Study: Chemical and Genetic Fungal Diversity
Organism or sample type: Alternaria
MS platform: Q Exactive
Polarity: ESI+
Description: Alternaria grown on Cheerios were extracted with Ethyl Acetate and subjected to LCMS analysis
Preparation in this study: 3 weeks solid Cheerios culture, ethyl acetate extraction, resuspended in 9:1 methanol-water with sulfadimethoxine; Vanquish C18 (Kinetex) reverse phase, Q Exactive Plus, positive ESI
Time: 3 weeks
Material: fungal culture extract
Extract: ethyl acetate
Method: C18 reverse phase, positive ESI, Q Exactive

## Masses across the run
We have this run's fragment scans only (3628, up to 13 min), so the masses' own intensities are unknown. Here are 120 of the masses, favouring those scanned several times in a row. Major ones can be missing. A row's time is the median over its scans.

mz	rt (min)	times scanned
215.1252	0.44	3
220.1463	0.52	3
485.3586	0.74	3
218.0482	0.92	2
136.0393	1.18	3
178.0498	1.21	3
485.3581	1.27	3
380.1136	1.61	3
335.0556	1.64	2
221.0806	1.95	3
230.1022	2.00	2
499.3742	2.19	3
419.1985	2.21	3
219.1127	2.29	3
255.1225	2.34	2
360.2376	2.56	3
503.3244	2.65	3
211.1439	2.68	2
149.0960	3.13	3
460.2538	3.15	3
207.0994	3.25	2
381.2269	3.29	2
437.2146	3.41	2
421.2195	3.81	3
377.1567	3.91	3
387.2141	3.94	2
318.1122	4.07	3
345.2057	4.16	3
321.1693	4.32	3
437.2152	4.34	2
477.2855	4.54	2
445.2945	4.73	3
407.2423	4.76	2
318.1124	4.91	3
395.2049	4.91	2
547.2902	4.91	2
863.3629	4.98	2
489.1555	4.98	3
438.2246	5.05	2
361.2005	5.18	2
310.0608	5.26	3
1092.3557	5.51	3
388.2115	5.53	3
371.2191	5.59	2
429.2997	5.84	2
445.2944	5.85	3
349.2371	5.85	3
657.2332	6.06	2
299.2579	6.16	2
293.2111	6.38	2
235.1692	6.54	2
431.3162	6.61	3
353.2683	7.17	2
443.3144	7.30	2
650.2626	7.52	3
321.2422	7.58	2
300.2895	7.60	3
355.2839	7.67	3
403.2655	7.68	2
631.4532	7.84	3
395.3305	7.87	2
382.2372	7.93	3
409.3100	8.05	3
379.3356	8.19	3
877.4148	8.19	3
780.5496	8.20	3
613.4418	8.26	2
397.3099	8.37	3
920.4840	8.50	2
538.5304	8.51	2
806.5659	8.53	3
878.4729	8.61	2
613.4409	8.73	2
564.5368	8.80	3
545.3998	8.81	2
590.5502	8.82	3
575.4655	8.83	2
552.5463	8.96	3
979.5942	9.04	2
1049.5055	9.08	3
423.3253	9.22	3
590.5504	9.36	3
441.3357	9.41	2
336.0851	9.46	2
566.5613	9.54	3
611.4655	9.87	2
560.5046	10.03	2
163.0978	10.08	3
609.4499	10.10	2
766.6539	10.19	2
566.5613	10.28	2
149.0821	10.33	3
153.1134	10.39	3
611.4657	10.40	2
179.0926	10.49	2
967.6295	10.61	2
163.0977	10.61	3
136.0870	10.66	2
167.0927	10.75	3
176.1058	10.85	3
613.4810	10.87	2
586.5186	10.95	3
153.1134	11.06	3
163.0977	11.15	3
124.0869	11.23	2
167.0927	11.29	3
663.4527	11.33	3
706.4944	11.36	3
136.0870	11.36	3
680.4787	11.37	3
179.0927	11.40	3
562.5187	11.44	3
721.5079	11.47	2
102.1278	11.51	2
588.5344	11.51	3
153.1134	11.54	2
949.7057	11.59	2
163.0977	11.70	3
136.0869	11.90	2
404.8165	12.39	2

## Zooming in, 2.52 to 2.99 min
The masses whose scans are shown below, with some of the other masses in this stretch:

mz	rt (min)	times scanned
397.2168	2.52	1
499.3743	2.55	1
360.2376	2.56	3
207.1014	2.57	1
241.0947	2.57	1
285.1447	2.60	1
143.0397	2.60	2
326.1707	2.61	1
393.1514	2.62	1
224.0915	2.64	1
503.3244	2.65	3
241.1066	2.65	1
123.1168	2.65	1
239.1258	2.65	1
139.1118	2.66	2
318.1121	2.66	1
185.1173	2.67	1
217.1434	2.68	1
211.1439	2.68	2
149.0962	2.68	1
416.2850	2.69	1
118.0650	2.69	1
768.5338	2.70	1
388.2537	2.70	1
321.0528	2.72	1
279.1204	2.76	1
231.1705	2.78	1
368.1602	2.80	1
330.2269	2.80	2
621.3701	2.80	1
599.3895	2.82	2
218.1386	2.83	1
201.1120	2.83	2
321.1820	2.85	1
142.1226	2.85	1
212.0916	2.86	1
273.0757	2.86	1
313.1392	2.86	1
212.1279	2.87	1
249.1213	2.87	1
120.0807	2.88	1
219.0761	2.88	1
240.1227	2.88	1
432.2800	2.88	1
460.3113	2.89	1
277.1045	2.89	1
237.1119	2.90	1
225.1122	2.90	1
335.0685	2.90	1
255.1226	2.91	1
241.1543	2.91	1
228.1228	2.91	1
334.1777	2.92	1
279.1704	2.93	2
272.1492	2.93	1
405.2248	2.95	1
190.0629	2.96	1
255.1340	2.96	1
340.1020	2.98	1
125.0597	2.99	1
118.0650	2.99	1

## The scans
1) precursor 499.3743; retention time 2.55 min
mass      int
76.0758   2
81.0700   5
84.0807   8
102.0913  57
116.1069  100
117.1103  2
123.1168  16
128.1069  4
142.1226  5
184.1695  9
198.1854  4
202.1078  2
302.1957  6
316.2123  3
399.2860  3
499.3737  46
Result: Likely formula C27H50N2O6 ([M+H]+, ion C27H51N2O6+).
Peak formulas, by exact mass: 499.3737 C27H51N2O6+ (precursor) | 302.1957 C15H28NO5+ | 184.1695 C11H22NO+ | 142.1226 C8H16NO+ | 123.1168 C9H15+ | 116.1069 C6H14NO+ | 102.0913 C5H12NO+ | 84.0807 C5H10N+ | 81.0700 C6H9+

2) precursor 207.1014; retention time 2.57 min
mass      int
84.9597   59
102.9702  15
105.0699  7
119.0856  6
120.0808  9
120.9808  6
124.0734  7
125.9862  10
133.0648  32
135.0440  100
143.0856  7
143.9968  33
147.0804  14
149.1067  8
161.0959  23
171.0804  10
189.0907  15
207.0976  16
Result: Ion formula C12H15O3+; adduct and structure open.
Peak formulas, by exact mass: 189.0907 C12H13O2+ | 171.0804 C12H11O+ | 161.0959 C11H13O+ | 147.0804 C10H11O+ | 143.0856 C11H11+ | 135.0440 C8H7O2+ | 133.0648 C9H9O+ | 119.0856 C9H11+ | 105.0699 C8H9+

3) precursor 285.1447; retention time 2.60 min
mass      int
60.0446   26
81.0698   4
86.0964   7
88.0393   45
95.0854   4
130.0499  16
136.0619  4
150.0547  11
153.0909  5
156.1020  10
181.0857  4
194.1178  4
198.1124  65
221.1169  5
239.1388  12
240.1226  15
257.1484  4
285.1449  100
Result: Ion formula C13H21N2O5+; adduct and structure open. Likely class: Carboxylic acids and derivatives.
Peak formulas, by exact mass: 285.1449 C13H21N2O5+ (precursor) | 240.1226 C12H18NO4+ | 239.1388 C12H19N2O3+ | 198.1124 C10H16NO3+ | 194.1178 C11H16NO2+ | 181.0857 C10H13O3+ | 156.1020 C8H14NO2+ | 153.0909 C9H13O2+ | 150.0547 C8H8NO2+ | 130.0499 C5H8NO3+ | 95.0854 C7H11+ | 88.0393 C3H6NO2+ | 86.0964 C5H12N+ | 81.0698 C6H9+ | 60.0446 C2H6NO+

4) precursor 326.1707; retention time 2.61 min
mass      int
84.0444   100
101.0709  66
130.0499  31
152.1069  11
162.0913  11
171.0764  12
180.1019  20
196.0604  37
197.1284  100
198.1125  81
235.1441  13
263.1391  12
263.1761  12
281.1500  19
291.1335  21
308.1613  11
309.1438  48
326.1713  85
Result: Ion formula C15H24N3O5+; adduct and structure open. Likely class: Carboxylic acids and derivatives.
Peak formulas, by exact mass: 326.1713 C15H24N3O5+ (precursor) | 309.1438 C15H21N2O5+ | 308.1613 C15H22N3O4+ | 291.1335 C15H19N2O4+ | 281.1500 C14H21N2O4+ | 263.1391 C14H19N2O3+ | 235.1441 C13H19N2O2+ | 198.1125 C10H16NO3+ | 197.1284 C10H17N2O2+ | 196.0604 C9H10NO4+ | 180.1019 C10H14NO2+ | 171.0764 C7H11N2O3+ | 162.0913 C10H12NO+ | 152.1069 C9H14NO+ | 130.0499 C5H8NO3+ | 101.0709 C4H9N2O+ | 84.0444 C4H6NO+

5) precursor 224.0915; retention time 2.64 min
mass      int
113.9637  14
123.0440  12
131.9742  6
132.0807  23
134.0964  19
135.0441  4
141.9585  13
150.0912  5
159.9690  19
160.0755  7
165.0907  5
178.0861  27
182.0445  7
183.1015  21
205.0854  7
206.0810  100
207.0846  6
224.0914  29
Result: Likely formula C11H13NO4 ([M+H]+, ion C11H14NO4+).
Peak formulas, by exact mass: 224.0914 C11H14NO4+ (precursor) | 206.0810 C11H12NO3+ | 182.0445 C8H8NO4+ | 178.0861 C10H12NO2+ | 165.0907 C10H13O2+ | 160.0755 C10H10NO+ | 150.0912 C9H12NO+ | 135.0441 C8H7O2+ | 134.0964 C9H12N+ | 132.0807 C9H10N+ | 123.0440 C7H7O2+

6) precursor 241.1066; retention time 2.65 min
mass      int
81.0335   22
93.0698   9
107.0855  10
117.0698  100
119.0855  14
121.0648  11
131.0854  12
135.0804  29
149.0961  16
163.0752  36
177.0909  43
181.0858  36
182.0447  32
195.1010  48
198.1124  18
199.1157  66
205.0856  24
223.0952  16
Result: Likely formula C12H16O5 ([M+H]+, ion C12H17O5+).
Peak formulas, by exact mass: 205.0856 C12H13O3+ | 195.1010 C11H15O3+ | 181.0858 C10H13O3+ | 177.0909 C11H13O2+ | 163.0752 C10H11O2+ | 149.0961 C10H13O+ | 135.0804 C9H11O+ | 131.0854 C10H11+ | 121.0648 C8H9O+ | 119.0855 C9H11+ | 117.0698 C9H9+ | 107.0855 C8H11+ | 93.0698 C7H9+ | 81.0335 C5H5O+
Chance of each structure for C12H16O5 [M+H]+: 2-carboxyethyl-5-furanpentanoic acid, O=C(O)CCCCc1ccc(CCC(=O)O)o1, p=0.18 | 3-methyl-5-carboxypropyl-2-furanpropanoic acid, Cc1cc(CCCC(=O)O)oc1CCC(=O)O, p=0.04 | something else, p=0.78

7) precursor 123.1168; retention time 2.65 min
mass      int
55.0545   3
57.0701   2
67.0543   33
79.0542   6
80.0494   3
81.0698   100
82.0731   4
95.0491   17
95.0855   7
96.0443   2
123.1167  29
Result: Ion formula C9H15+; adduct and structure open.
Peak formulas, by exact mass: 123.1167 C9H15+ (precursor) | 95.0855 C7H11+ | 81.0698 C6H9+ | 79.0542 C6H7+ | 67.0543 C5H7+

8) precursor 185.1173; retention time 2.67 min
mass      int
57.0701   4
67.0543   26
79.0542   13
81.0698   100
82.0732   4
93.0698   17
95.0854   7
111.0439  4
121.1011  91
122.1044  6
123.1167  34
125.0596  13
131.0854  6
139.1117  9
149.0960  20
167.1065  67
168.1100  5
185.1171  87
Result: Ion formula C10H17O3+; adduct and structure open.
Peak formulas, by exact mass: 185.1171 C10H17O3+ (precursor) | 167.1065 C10H15O2+ | 149.0960 C10H13O+ | 139.1117 C9H15O+ | 131.0854 C10H11+ | 125.0596 C7H9O2+ | 123.1167 C9H15+ | 111.0439 C6H7O2+ | 95.0854 C7H11+ | 93.0698 C7H9+ | 81.0698 C6H9+ | 79.0542 C6H7+ | 67.0543 C5H7+

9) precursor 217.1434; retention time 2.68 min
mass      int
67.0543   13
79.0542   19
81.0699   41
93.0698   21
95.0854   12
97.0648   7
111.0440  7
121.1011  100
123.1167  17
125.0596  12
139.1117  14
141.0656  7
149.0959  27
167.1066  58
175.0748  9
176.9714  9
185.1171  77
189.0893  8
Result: Likely formula C11H20O4 ([M+H]+, ion C11H21O4+).
Peak formulas, by exact mass: 185.1171 C10H17O3+ | 167.1066 C10H15O2+ | 149.0959 C10H13O+ | 139.1117 C9H15O+ | 123.1167 C9H15+ | 111.0440 C6H7O2+ | 97.0648 C6H9O+ | 95.0854 C7H11+ | 93.0698 C7H9+ | 81.0699 C6H9+ | 79.0542 C6H7+ | 67.0543 C5H7+

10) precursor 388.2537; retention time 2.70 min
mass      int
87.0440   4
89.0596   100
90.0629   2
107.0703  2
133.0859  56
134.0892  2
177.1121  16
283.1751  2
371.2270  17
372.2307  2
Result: [M+NH4]+ of C16H34O9: Octaethylene glycol, OCCOCCOCCOCCOCCOCCOCCOCCO. Likely class: Organooxygen compounds.
Peak formulas, by exact mass: 371.2270 C16H35O9+ | 177.1121 C8H17O4+ from *CCOCCOCCOCCO | 133.0859 C6H13O3+ from *CCOCCOCCO | 89.0596 C4H9O2+ from *CCOCCO
Chance of each structure for C16H34O9 [M+NH4]+: Octaethylene glycol, OCCOCCOCCOCCOCCOCCOCCOCCO, p=0.90 | something else, p=0.10

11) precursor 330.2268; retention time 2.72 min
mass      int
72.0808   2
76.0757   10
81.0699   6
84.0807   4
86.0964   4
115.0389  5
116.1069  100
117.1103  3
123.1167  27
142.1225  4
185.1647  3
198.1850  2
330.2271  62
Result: Likely formula C17H31NO5 ([M+H]+, ion C17H32NO5+). Likely class: Fatty Acyls.
Peak formulas, by exact mass: 330.2271 C17H32NO5+ (precursor) | 142.1225 C8H16NO+ | 123.1167 C9H15+ | 116.1069 C6H14NO+ | 115.0389 C5H7O3+ | 84.0807 C5H10N+ | 81.0699 C6H9+ | 76.0757 C3H10NO+
Chance of each structure for C17H31NO5 [M+H]+: COCCN1C(C)(C)CC(OC(=O)CCCC(=O)O)CC1(C)C (in silico), p=0.09 | COCCN1C(C)(C)CC(OC(=O)CCC(=O)OC)CC1(C)C (in silico), p=0.06 | something else, p=0.85

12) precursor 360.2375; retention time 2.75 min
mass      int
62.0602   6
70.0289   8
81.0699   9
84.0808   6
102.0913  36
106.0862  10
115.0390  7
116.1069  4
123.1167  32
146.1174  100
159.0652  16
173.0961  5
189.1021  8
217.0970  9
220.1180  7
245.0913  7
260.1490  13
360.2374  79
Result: Likely formula C18H33NO6 ([M+H]+, ion C18H34NO6+).
Peak formulas, by exact mass: 360.2374 C18H34NO6+ (precursor) | 260.1490 C12H22NO5+ | 220.1180 C9H18NO5+ | 173.0961 C12H13O+ | 159.0652 C7H11O4+ | 146.1174 C7H16NO2+ | 123.1167 C9H15+ | 116.1069 C6H14NO+ | 115.0390 C5H7O3+ | 106.0862 C4H12NO2+ | 102.0913 C5H12NO+ | 84.0808 C5H10N+ | 81.0699 C6H9+ | 70.0289 C3H4NO+ | 62.0602 C2H8NO+
Chance of each structure for C18H33NO6 [M+H]+: COC(=O)CCC(=O)OC1CC(C)(C)N(OCC(C)(C)O)C(C)(C)C1, p=0.04 | CC(C)(O)CON1C(C)(C)CC(OC(=O)CCCC(=O)O)CC1(C)C, p=0.03 | CC1(C)CC(O)CC(C)(C)N1CCOCCOC(=O)CCCC(=O)O (in silico), p=0.03 | something else, p=0.90

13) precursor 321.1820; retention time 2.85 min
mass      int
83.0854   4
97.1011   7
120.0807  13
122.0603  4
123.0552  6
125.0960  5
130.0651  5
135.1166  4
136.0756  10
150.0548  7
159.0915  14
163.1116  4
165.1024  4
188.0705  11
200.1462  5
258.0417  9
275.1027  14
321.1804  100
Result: By mass alone: 165.1024 C9H13N2O+, 163.1116 C11H15O+, 159.0915 C10H11N2+, 136.0756 C8H10NO+, 135.1166 C10H15+, 130.0651 C9H8N+, 125.0960 C8H13O+, 123.0552 C6H7N2O+, 122.0603 C7H8NO+, 120.0807 C8H10N+, 97.1011 C7H13+, 83.0854 C6H11+. Possible markers: 159.0915 (tryptophan immonium), 136.0756 (tyrosine immonium), 130.0651 (indole methylene).

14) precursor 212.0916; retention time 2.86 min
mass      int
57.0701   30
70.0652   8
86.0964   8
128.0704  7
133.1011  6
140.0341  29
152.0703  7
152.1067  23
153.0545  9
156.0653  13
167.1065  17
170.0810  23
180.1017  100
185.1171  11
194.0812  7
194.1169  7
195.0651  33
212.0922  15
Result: Ion formula C10H14NO4+; adduct and structure open.
Peak formulas, by exact mass: 212.0922 C10H14NO4+ (precursor) | 195.0651 C10H11O4+ | 194.0812 C10H12NO3+ | 170.0810 C8H12NO3+ | 156.0653 C7H10NO3+ | 153.0545 C8H9O3+ | 152.0703 C8H10NO2+ | 140.0341 C6H6NO3+ | 128.0704 C6H10NO2+ | 70.0652 C4H8N+ | 57.0701 C4H9+

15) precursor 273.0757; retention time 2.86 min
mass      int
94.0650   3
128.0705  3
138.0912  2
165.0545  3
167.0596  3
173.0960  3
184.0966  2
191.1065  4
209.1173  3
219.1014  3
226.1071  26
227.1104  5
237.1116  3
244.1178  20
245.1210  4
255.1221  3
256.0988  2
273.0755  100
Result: Best ion formula, uncertain: C15H13O5+.

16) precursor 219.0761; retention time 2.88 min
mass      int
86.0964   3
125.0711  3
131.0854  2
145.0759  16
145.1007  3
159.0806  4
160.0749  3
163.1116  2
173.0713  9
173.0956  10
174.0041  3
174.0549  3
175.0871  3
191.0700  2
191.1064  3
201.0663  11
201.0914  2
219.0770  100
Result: Likely formula C11H10N2O3 ([M+H]+, ion C11H11N2O3+).
Peak formulas, by exact mass: 219.0770 C11H11N2O3+ (precursor) | 201.0663 C11H9N2O2+ | 175.0871 C10H11N2O+ | 174.0549 C10H8NO2+ | 173.0713 C10H9N2O+ | 160.0749 C10H10NO+ | 145.0759 C9H9N2+ | 131.0854 C10H11+

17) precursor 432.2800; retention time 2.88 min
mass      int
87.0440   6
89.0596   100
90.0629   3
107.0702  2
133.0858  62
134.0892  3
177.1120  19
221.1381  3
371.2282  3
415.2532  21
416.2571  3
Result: Likely Nonaethylene glycol, OCCOCCOCCOCCOCCOCCOCCOCCOCCO (C18H38O10, [M+NH4]+). Likely class: Organooxygen compounds.
Peak formulas, by exact mass: 415.2532 C18H39O10+ | 177.1120 C8H17O4+ from *CCOCCOCCOCCO | 133.0858 C6H13O3+ from *CCOCCOCCO | 89.0596 C4H9O2+ from *CCOCCO | 87.0440 C4H7O2+
Chance of each structure for C18H38O10 [M+NH4]+: Nonaethylene glycol, OCCOCCOCCOCCOCCOCCOCCOCCOCCO, p=0.88 | something else, p=0.12

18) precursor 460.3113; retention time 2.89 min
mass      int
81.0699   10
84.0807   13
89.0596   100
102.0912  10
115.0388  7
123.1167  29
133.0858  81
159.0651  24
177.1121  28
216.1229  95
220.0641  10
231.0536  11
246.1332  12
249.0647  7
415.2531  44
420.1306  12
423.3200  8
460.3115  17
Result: Best ion formula, uncertain: C20H46NO10+. Likely class: Organooxygen compounds. This scan alone may not settle the call.
Peak formulas, by exact mass: 460.3115 C20H46NO10+ (precursor) | 415.2531 C18H39O10+ | 246.1332 C11H20NO5+ | 216.1229 C10H18NO4+ | 177.1121 C8H17O4+ | 159.0651 C7H11O4+ | 133.0858 C6H13O3+ | 123.1167 C9H15+ | 115.0388 C5H7O3+ | 89.0596 C4H9O2+ | 81.0699 C6H9+

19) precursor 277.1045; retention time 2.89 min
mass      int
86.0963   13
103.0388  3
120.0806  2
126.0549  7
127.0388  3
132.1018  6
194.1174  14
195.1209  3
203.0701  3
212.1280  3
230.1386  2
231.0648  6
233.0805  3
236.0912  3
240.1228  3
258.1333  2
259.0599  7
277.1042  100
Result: By mass alone: 132.1018 C6H14NO2+, 127.0388 C6H7O3+, 126.0549 C6H8NO2+, 120.0806 C8H10N+, 103.0388 C4H7O3+, 86.0963 C5H12N+. Possible markers: 120.0806 (phenylalanine immonium), 86.0963 (leucine or isoleucine immonium).

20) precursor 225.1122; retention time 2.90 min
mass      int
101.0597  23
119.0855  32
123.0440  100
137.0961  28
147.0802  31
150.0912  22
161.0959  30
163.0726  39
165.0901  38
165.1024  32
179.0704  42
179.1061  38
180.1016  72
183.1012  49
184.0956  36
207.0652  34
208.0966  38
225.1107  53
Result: Likely formula C12H16O4 ([M+H]+, ion C12H17O4+).
Peak formulas, by exact mass: 225.1107 C12H17O4+ (precursor) | 183.1012 C10H15O3+ | 179.1061 C11H15O2+ | 179.0704 C10H11O3+ | 165.0901 C10H13O2+ | 161.0959 C11H13O+ | 147.0802 C10H11O+ | 137.0961 C9H13O+ | 123.0440 C7H7O2+ | 119.0855 C9H11+ | 101.0597 C5H9O2+

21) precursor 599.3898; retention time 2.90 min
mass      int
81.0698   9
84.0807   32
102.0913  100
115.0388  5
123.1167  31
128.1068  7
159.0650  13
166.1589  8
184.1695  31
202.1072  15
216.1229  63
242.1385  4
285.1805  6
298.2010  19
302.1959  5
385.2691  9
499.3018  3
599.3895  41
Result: Formula candidates: C31H55N2O9+, score 0.67. Assuming C31H55N2O9+: fragment formulas: 385.2691 C20H37N2O5+, 302.1959 C15H28NO5+, 298.2010 C16H28NO4+, 285.1805 C14H25N2O4+, 242.1385 C12H20NO4+, 216.1229 C10H18NO4+, 202.1072 C9H16NO4+, 184.1695 C11H22NO+, 166.1589 C11H20N+, 159.0650 C7H11O4+, 128.1068 C7H14NO+, 123.1167 C9H15+, 115.0388 C5H7O3+, 102.0913 C5H12NO+, 84.0807 C5H10N+, 81.0698 C6H9+.

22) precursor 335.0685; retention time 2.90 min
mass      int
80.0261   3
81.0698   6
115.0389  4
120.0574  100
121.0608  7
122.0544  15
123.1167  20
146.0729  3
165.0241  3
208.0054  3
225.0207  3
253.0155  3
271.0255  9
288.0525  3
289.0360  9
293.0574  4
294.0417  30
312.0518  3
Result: By mass alone: 123.1167 C9H15+, 81.0698 C6H9+.

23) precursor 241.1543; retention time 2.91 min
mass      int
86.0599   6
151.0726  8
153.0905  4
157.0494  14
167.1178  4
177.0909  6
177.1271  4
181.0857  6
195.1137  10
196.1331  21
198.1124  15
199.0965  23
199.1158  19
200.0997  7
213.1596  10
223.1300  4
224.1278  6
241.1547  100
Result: Best ion formula, uncertain: C12H21N2O3+.
Peak formulas, by exact mass: 241.1547 C12H21N2O3+ (precursor) | 224.1278 C12H18NO3+ | 213.1596 C11H21N2O2+ | 198.1124 C10H16NO3+ | 196.1331 C11H18NO2+ | 195.1137 C10H15N2O2+ | 181.0857 C10H13O3+ | 177.0909 C11H13O2+ | 167.1178 C9H15N2O+ | 153.0905 C9H13O2+ | 86.0599 C4H8NO+

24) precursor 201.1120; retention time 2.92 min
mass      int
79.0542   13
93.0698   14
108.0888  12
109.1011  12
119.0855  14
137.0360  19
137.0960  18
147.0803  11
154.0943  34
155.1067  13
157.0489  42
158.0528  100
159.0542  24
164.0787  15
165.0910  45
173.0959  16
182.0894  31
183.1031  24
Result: Likely formula C10H16O4 ([M+H]+, ion C10H17O4+).

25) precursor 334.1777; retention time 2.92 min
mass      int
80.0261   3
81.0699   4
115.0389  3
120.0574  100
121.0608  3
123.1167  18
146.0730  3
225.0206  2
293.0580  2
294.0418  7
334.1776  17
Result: Likely formula C16H28ClNO4 ([M+H]+, ion C16H29ClNO4+).
Peak formulas, by exact mass: 334.1776 C16H29ClNO4+ (precursor) | 123.1167 C9H15+ | 120.0574 C5H11ClN+ | 81.0699 C6H9+
Chance of each structure for C16H28ClNO4 [M+H]+: CC1(C)CC(OC(=O)CCCC(=O)O)CC(C)(C)N1CCCl (in silico), p=0.14 | something else, p=0.86

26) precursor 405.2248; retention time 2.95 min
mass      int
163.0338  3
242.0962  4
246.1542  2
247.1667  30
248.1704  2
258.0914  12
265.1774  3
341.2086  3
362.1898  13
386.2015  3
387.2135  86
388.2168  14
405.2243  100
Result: Best ion formula, uncertain: C21H34NaO6+. This scan alone may not settle the call.
Peak formulas, by exact mass: 405.2243 C21H34NaO6+ (precursor) | 387.2135 C21H32NaO5+ | 247.1667 C14H24NaO2+

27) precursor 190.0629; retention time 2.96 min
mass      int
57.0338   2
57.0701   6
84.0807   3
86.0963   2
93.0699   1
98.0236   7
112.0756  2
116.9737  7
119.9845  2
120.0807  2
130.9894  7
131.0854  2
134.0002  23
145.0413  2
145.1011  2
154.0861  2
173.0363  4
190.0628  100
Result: Likely formula C8H12ClNO2 ([M+H]+, ion C8H13ClNO2+).
Peak formulas, by exact mass: 190.0628 C8H13ClNO2+ (precursor) | 173.0363 C8H10ClO2+ | 154.0861 C8H12NO2+ | 145.0413 C7H10ClO+ | 134.0002 C4H5ClNO2+ | 130.9894 C5H4ClO2+ | 120.0807 C8H10N+ | 119.9845 C3H3ClNO2+ | 116.9737 C4H2ClO2+ | 112.0756 C6H10NO+ | 98.0236 C4H4NO2+ | 93.0699 C7H9+ | 86.0963 C5H12N+ | 84.0807 C5H10N+ | 57.0701 C4H9+ | 57.0338 C3H5O+

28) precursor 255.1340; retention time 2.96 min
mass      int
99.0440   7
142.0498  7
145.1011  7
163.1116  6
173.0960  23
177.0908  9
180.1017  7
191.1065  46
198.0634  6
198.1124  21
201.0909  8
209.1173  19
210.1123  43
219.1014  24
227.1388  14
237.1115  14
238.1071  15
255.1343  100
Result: Likely formula C12H18N2O4 ([M+H]+, ion C12H19N2O4+).
Peak formulas, by exact mass: 255.1343 C12H19N2O4+ (precursor) | 238.1071 C12H16NO4+ | 227.1388 C11H19N2O3+ | 210.1123 C11H16NO3+ | 198.1124 C10H16NO3+ | 198.0634 C8H10N2O4+• | 180.1017 C10H14NO2+ | 177.0908 C11H13O2+ | 163.1116 C11H15O+ | 145.1011 C11H13+ | 142.0498 C6H8NO3+ | 99.0440 C5H7O2+

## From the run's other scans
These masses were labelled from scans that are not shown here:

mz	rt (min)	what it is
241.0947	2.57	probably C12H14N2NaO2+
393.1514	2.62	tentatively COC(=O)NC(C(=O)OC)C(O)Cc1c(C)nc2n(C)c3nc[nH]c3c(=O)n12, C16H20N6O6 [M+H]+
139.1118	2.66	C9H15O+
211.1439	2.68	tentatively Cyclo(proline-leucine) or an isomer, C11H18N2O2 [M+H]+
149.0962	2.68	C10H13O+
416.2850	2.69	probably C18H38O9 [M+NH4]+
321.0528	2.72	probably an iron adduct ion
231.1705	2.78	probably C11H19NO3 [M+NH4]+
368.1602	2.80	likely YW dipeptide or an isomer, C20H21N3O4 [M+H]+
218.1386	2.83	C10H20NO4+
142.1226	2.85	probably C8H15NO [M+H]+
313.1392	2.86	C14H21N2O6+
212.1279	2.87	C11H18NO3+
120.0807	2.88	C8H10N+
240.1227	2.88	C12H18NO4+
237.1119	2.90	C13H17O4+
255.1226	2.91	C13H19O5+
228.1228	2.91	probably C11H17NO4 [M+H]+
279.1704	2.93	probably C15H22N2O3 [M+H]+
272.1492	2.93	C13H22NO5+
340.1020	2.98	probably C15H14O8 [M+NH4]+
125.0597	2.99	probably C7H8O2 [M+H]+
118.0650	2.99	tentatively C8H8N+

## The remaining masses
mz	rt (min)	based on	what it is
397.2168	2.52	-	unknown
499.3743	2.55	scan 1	probably C27H50N2O6 [M+H]+
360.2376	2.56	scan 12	probably C18H33NO6 [M+H]+
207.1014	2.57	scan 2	C12H15O3+
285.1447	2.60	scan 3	C13H21N2O5+
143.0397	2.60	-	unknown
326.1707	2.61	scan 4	C15H24N3O5+
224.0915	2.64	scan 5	probably C11H13NO4 [M+H]+
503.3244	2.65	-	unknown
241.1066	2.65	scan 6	probably C12H16O5 [M+H]+
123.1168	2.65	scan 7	C9H15+
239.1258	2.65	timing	probably [M+Na]+ of the molecule that gives 217.1434 (C11H20O4)
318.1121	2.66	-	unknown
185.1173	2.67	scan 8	C10H17O3+
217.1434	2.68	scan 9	probably C11H20O4 [M+H]+
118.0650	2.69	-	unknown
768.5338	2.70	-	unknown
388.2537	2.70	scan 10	Octaethylene glycol, C16H34O9 [M+NH4]+, usually a lab contaminant
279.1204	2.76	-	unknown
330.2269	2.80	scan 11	probably C17H31NO5 [M+H]+
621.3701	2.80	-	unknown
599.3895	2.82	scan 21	unknown
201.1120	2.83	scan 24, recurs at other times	probably C10H16O4 [M+H]+ (perhaps background, or a peak's tail)
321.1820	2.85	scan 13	unknown
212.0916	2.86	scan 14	C10H14NO4+
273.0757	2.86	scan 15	tentatively C15H13O5+
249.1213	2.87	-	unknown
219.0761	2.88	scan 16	probably C11H10N2O3 [M+H]+
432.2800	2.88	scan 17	likely Nonaethylene glycol, C18H38O10 [M+NH4]+, usually a lab contaminant
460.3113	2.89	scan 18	tentatively C20H46NO10+
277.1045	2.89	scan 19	unknown
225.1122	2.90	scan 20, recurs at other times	probably C12H16O4 [M+H]+ (perhaps background, or a peak's tail)
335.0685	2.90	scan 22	unknown
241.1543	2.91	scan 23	tentatively C12H21N2O3+
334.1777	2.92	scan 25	probably C16H28ClNO4 [M+H]+
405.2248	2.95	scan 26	tentatively C21H34NaO6+
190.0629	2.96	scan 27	probably C8H12ClNO2 [M+H]+
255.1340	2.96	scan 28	probably C12H18N2O4 [M+H]+

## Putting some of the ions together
- At 2.68 min, 2 masses probably come from one molecule, C11H20O4: 217.1434 [M+H]+ and 239.1258 [M+Na]+.